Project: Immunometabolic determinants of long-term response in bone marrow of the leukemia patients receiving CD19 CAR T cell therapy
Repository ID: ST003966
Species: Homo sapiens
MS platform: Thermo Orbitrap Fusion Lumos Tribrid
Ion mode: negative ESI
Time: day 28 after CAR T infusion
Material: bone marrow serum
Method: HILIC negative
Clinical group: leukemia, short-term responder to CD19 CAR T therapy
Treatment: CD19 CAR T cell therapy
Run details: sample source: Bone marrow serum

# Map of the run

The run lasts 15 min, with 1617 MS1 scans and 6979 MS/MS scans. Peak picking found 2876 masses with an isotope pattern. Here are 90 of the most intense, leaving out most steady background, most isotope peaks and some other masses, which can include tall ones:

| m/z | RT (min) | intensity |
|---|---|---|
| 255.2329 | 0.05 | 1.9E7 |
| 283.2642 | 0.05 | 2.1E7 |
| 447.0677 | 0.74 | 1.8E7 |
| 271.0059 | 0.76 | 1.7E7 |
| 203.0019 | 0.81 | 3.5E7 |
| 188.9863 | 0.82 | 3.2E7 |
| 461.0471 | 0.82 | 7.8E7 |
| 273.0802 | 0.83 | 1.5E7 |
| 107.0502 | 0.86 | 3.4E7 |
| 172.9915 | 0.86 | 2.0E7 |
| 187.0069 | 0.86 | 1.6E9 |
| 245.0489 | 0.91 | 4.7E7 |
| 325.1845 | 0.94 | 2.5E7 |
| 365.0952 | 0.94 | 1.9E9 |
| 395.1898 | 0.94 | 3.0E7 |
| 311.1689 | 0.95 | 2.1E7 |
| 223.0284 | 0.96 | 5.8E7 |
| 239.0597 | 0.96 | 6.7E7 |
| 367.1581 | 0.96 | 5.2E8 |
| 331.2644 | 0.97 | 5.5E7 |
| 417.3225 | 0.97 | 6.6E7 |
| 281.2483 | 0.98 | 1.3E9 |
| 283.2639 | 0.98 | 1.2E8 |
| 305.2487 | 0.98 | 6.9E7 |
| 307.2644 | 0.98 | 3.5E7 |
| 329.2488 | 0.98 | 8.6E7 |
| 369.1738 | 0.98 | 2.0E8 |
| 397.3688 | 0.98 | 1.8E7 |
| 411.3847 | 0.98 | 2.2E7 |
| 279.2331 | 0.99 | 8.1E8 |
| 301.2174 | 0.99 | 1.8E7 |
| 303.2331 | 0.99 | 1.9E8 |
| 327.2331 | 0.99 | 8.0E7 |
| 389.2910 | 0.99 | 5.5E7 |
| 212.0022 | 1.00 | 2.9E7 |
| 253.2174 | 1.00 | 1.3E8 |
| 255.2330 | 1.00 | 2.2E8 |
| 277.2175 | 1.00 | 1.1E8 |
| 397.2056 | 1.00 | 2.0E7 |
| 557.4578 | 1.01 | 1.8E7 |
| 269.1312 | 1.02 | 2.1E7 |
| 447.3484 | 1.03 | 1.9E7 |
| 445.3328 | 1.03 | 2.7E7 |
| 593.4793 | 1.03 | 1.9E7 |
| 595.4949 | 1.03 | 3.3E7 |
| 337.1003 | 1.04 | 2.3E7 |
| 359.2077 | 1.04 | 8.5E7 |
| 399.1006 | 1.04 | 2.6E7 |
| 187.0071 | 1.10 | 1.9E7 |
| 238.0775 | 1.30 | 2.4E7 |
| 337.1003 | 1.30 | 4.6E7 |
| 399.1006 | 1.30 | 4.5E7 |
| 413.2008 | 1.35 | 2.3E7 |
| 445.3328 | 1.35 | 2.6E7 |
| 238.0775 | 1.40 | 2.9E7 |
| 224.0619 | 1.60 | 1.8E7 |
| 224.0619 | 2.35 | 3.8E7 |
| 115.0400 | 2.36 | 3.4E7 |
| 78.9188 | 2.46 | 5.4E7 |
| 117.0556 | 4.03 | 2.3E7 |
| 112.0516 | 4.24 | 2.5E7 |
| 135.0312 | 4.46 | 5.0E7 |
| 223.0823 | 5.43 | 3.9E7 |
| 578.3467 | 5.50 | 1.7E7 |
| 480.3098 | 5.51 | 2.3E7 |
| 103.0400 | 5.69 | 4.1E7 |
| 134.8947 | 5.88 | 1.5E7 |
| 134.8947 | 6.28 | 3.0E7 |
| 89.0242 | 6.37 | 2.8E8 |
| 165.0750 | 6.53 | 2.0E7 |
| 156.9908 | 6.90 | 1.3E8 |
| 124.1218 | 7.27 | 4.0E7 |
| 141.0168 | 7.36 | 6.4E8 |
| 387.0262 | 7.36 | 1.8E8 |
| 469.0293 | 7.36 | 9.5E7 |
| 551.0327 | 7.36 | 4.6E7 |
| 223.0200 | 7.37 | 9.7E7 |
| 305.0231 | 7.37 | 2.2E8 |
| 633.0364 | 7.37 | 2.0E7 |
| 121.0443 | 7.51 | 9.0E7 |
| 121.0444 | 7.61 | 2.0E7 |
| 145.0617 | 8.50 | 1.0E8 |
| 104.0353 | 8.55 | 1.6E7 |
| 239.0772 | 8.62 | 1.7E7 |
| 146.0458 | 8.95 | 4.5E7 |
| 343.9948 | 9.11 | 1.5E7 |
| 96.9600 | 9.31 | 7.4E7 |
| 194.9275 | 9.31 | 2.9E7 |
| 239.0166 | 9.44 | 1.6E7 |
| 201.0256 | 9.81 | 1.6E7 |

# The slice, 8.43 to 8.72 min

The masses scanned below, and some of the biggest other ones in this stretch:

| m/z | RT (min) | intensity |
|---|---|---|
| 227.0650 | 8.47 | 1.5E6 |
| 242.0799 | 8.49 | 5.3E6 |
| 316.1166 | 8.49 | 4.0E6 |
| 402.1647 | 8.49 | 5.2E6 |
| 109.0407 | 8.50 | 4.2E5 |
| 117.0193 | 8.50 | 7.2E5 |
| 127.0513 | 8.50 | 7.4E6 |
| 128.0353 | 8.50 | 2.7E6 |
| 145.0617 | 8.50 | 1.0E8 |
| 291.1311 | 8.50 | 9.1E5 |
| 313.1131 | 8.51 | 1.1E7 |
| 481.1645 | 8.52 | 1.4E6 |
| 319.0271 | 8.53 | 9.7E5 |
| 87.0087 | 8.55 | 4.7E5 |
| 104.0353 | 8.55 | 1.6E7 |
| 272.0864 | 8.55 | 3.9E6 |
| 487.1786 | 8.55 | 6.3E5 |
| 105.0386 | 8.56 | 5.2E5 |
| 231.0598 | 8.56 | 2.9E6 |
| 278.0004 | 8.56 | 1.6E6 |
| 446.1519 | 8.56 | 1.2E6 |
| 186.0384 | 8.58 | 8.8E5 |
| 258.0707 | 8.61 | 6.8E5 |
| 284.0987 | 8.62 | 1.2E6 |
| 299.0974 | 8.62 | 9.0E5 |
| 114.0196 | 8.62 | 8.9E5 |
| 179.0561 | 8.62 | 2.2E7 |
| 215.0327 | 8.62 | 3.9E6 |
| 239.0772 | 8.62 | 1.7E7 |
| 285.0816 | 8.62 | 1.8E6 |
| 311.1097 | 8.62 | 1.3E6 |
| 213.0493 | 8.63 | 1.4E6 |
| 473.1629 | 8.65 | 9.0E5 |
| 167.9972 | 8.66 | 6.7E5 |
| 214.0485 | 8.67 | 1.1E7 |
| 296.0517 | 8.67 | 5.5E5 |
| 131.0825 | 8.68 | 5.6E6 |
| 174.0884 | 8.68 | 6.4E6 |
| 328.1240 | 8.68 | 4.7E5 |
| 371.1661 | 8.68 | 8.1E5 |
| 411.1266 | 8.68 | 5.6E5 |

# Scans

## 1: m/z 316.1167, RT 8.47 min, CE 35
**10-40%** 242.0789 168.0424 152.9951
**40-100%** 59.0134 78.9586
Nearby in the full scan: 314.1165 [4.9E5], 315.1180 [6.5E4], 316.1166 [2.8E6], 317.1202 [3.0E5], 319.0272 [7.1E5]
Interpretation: The ion is C10H23NO8P-. Class: Glycerophospholipids.
Peak assignments: 59.0134 C2H3O2-; 78.9586 O3P-; 152.9951 C3H6O5P-; 168.0424 C4H11NO4P-; 242.0789 C7H17NO6P- (C3H6O2 lost)

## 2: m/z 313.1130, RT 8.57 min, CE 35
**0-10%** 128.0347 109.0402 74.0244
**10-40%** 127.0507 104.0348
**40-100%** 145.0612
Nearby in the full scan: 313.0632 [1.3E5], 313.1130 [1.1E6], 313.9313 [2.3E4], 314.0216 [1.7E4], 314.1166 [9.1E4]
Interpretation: The ion is C10H18N4NaO6-. Another ion of the same compound would help confirm this.
Peak assignments: 74.0244 C2H4NO2-; 104.0348 C3H6NO3-; 109.0402 C5H5N2O-; 127.0507 C5H7N2O2-; 128.0347 C5H6NO3-; 145.0612 C5H9N2O3-

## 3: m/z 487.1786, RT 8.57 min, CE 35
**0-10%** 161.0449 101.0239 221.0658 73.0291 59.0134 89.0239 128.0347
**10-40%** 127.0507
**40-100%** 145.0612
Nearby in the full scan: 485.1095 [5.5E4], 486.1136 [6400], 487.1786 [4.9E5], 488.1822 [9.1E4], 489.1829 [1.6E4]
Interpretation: Ranked ion formulas (unconfirmed): C17H31N2O14-, score 0.64. Under C17H31N2O14-: assigned product ions: 221.0658 C8H13O7-, 161.0449 C6H9O5-, 145.0612 C5H9N2O3-, 128.0347 C5H6NO3-, 127.0507 C5H7N2O2-, 101.0239 C4H5O3-, 89.0239 C3H5O3-, 73.0291 C3H5O2-, 59.0134 C2H3O2-.

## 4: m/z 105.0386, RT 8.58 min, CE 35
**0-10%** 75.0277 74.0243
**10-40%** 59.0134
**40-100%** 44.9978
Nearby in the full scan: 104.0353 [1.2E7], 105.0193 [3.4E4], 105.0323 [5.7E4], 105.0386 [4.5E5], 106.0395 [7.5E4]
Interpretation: Ion C3H6NO3-, likely [M-H]- of C3H7NO3; structure open. What was isolated is the M+1 isotope of that ion.

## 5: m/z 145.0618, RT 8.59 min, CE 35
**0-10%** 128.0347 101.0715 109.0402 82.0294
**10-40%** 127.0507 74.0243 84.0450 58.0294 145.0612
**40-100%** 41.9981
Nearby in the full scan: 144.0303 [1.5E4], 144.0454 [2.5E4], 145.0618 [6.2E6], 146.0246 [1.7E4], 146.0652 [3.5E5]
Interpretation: [M-H]- of Glutamine (C5H10N2O3); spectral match. N=C(O)CCC(N)C(=O)O. (Carboxylic acids and derivatives).
Peak assignments: 41.9981 CNO-; 58.0294 C2H4NO- (C3H5NO2 lost); 74.0243 C2H4NO2- glycinate; 82.0294 C4H4NO- (CH5NO2 lost); 84.0450 C4H6NO- (CH3NO2 lost); 101.0715 C4H9N2O- (CO2 lost); 109.0402 C5H5N2O- (2 H2O lost); 127.0507 C5H7N2O2- (H2O lost); 128.0347 C5H6NO3- (NH3 lost); 145.0612 C5H9N2O3- precursor

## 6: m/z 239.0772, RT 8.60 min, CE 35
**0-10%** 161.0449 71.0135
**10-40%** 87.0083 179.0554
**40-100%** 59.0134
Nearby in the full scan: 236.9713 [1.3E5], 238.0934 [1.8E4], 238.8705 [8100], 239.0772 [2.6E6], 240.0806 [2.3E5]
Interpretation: [M+CH3COO]- of C6H12O6; probably myo-Inositol, OC1C(O)C(O)C(O)C(O)C1O or a near isomer.
Peak assignments: 59.0134 C2H3O2-; 71.0135 C3H3O2-; 87.0083 C3H3O3-; 161.0449 C6H9O5- (C2H6O3 lost); 179.0554 C6H11O6- (C2H4O2 lost)

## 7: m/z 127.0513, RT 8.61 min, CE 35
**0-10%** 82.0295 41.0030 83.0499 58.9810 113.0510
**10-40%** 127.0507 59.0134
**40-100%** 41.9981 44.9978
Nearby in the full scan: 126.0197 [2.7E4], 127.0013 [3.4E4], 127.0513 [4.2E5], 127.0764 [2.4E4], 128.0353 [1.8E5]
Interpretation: Appears at about the same time as scan 5, and together they fit one molecule, C5H10N2O3, as [M-H]- there and [M-H-H2O]- here. The ion is then C5H7N2O2-.
Peak assignments: 41.0030 C2HO- (C3H6N2O lost); 41.9981 CNO- (C4H7NO lost); 44.9978 CHO2- (C4H6N2 lost); 59.0134 C2H3O2- (C3H4N2 lost); 82.0295 C4H4NO- (CH3NO lost); 127.0507 C5H7N2O2- precursor

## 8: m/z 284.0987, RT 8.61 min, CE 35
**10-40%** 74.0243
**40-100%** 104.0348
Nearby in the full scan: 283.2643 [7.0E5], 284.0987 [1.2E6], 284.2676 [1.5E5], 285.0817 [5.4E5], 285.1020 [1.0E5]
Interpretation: Best formula C8H17NO7 as [M+HCOO]-; not identified further.
Peak assignments: 74.0243 C2H4NO2-; 104.0348 C3H6NO3-

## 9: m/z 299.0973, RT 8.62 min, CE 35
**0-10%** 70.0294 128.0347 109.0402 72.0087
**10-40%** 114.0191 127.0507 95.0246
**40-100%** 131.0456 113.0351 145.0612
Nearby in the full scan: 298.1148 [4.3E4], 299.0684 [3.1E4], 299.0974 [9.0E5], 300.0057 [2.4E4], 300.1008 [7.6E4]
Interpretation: Ion C13H17FN2O3P-; neutral C13H18FN2O3P, RDBE 6; structure open.

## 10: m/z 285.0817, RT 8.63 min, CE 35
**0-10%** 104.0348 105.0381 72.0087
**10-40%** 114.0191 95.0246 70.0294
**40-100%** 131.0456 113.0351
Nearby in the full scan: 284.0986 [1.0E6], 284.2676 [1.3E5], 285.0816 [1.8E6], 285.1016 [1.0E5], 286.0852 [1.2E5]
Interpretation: Ion formula probably C10H13N4O6-.
Peak assignments: 70.0294 C3H4NO-; 72.0087 C2H2NO2-; 95.0246 C4H3N2O-; 104.0348 C3H6NO3-; 113.0351 C4H5N2O2-; 114.0191 C4H4NO3-; 131.0456 C4H7N2O3-

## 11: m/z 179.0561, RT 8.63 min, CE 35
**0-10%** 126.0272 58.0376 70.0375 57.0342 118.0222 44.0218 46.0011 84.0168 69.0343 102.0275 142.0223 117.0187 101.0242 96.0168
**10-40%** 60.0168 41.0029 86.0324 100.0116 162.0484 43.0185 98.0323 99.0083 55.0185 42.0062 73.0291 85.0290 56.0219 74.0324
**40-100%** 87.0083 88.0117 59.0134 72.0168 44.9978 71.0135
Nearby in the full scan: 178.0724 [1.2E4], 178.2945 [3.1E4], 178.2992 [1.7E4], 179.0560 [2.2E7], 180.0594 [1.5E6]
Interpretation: Elutes with scan 6, and the two masses fit one molecule, C6H12O6, as [M+CH3COO]- there and [M-H]- here. That would make the ion C6H11O6-.
Peak assignments: 41.0029 C2HO-; 43.0185 C2H3O-; 44.9978 CHO2-; 55.0185 C3H3O-; 57.0342 C3H5O-; 59.0134 C2H3O2-; 69.0343 C4H5O-; 71.0135 C3H3O2-; 73.0291 C3H5O2-; 85.0290 C4H5O2- (C2H6O4 lost); 87.0083 C3H3O3- (C3H8O3 lost); 99.0083 C4H3O3-; 101.0242 C4H5O3- (C2H6O3 lost); 117.0187 C4H5O4- (C2H6O2 lost)

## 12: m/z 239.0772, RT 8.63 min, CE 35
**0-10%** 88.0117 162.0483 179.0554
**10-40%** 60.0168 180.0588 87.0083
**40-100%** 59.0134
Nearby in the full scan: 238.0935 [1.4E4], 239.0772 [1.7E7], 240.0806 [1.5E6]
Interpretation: The ion is C8H15O8-. Class: Organooxygen compounds.
Peak assignments: 59.0134 C2H3O2-; 87.0083 C3H3O3-; 179.0554 C6H11O6- (C2H4O2 lost)

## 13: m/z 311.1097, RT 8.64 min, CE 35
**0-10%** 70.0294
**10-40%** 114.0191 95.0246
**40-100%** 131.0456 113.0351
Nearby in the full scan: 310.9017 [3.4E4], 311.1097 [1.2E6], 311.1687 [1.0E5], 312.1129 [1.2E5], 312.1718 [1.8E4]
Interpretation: Neutral losses: C6H12O6 to 131.0456. Small ions: 114.0191 C4H4NO3-, 113.0351 C4H5N2O2-, 95.0246 C4H3N2O-, 70.0294 C3H4NO-.

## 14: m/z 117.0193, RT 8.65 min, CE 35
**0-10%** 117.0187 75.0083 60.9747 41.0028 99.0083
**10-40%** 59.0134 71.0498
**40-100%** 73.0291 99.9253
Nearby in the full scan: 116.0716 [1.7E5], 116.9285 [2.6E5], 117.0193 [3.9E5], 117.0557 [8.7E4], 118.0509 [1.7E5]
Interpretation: The ion is C4H5O4-.
Peak assignments: 41.0028 C2HO- (C2H4O3 lost); 59.0134 C2H3O2- (C2H2O2 lost); 73.0291 C3H5O2- (CO2 lost); 75.0083 C2H3O3- (C2H2O lost); 99.0083 C4H3O3- (H2O lost); 117.0187 C4H5O4- precursor

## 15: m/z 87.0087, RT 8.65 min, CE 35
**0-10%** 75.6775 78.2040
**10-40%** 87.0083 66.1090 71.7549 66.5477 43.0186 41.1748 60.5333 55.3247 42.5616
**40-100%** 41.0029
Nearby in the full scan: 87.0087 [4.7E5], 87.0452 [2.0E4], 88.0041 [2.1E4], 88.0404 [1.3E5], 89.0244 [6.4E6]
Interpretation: The ion is C3H3O3-. A better scan would help confirm this.
Peak assignments: 41.0029 C2HO- (CH2O2 lost); 43.0186 C2H3O- (CO2 lost); 87.0083 C3H3O3- precursor

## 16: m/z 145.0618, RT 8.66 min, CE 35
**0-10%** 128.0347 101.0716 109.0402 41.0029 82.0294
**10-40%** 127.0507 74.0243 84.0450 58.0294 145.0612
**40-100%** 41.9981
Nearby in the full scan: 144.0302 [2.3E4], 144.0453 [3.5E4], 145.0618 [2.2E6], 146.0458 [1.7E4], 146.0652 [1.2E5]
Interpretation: C5H10N2O3, seen as [M-H]-. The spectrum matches Glutamine, N=C(O)CCC(N)C(=O)O (MSI level 2).
Peak assignments: 41.9981 CNO-; 58.0294 C2H4NO- (C3H5NO2 lost); 74.0243 C2H4NO2- glycinate; 82.0294 C4H4NO- (CH5NO2 lost); 84.0450 C4H6NO- (CH3NO2 lost); 101.0716 C4H9N2O- (CO2 lost); 109.0402 C5H5N2O- (2 H2O lost); 127.0507 C5H7N2O2- (H2O lost); 128.0347 C5H6NO3- (NH3 lost); 145.0612 C5H9N2O3- precursor

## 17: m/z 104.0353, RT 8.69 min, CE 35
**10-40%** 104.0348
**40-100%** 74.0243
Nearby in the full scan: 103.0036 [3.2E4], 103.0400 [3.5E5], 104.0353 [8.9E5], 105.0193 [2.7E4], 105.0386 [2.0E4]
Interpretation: The ion is C3H6NO3-. Class: Carboxylic acids and derivatives.
Peak assignments: 74.0243 C2H4NO2- (CH2O lost); 104.0348 C3H6NO3- precursor

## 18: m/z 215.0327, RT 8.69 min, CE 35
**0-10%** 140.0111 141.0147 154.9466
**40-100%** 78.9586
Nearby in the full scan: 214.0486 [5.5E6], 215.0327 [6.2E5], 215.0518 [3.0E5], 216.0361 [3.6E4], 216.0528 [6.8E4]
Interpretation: Comes out with scan 6, and together they fit one molecule, C6H12O6, as [M+CH3COO]- there and [M+Cl]- here. Going by this scan only: Ion C5H12O7P-, likely [M-H]- of C5H13O7P; structure open. Class: Organic phosphoric acids and derivatives.
Candidates for C5H13O7P [M-H]-, with the chance of each: 2-C-Methylerythritol 4-phosphate, CC(O)(CO)C(O)COP(=O)(O)O, p=44%; 2,3-dihydroxypropyl 2-hydroxyethyl hydrogen phosphate, O=P(O)(OCCO)OCC(O)CO, p=10%; [2-hydroxy-3-(2-hydroxyethoxy)propyl] dihydrogen phosphate, O=P(O)(O)OCC(O)COCCO, p=5%; not listed, p=41%
Peak assignments: 78.9586 O3P-

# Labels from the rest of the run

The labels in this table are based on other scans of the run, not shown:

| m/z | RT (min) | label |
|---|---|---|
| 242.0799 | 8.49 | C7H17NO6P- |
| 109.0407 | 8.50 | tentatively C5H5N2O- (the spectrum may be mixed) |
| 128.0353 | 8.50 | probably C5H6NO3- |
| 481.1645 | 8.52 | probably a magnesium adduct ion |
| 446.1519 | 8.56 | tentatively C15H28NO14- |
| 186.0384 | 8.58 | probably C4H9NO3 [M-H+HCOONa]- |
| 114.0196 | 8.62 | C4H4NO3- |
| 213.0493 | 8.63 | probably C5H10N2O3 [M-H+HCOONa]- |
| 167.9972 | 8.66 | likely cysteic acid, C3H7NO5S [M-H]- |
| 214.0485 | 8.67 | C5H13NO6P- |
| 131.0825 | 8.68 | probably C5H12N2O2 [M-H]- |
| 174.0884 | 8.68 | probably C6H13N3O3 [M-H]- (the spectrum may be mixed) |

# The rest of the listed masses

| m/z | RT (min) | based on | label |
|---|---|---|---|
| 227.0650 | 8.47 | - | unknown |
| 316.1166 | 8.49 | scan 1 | C10H23NO8P- |
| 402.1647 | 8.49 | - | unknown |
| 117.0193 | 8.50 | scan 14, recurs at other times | C4H5O4- (perhaps background, or a peak's tail) |
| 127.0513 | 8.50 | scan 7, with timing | probably [M-H-H2O]- of the molecule that gives 145.0617 (putatively Glutamine) |
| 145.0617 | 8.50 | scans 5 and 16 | putatively Glutamine, C5H10N2O3 [M-H]- |
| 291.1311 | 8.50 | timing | probably [2M-H]- of the molecule that gives 145.0617 (putatively Glutamine) |
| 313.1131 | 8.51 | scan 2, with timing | probably [2M+Na-2H]- of the molecule that gives 145.0617 (putatively Glutamine) |
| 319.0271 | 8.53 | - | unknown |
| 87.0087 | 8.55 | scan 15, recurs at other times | probably C3H3O3- (perhaps background, or a peak's tail) |
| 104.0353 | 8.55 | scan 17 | C3H6NO3- |
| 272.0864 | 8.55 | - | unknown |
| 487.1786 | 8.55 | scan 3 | unknown |
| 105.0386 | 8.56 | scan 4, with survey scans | probably an isotope peak of 104.0353 |
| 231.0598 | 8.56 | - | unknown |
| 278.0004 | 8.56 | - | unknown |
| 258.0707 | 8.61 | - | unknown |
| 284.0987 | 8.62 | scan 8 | probably C8H17NO7 [M+HCOO]- |
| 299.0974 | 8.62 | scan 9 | C13H17FN2O3P- |
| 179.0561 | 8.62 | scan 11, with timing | probably [M-H]- of the molecule that gives 239.0772 (likely myo-Inositol or an isomer) |
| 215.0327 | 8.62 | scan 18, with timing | probably C5H13O7P [M-H]-, though it may just be [M+Cl]- of the molecule that gives 239.0772 (likely myo-Inositol or an isomer) |
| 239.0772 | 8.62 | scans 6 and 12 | likely myo-Inositol or an isomer, C6H12O6 [M+CH3COO]- |
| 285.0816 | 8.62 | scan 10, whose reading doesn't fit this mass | unknown |
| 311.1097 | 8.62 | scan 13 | unknown |
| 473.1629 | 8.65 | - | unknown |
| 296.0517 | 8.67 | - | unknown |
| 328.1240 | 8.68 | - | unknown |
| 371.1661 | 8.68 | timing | probably [2M+Na-2H]- of the molecule that gives 174.0884 (C6H13N3O3) |
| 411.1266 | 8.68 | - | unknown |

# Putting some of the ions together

- At 8.50 min, 4 masses probably come from one molecule, putatively Glutamine (C5H10N2O3): 145.0617 [M-H]-, 127.0513 [M-H-H2O]-, 291.1311 [2M-H]- and 313.1131 [2M+Na-2H]-.
- At 8.62 min, 2 masses probably come from one molecule, likely myo-Inositol or an isomer (C6H12O6): 239.0772 [M+CH3COO]- and 179.0561 [M-H]-.
- At 8.68 min, 2 masses probably come from one molecule, C6H13N3O3: 174.0884 [M-H]- and 371.1661 [2M+Na-2H]-.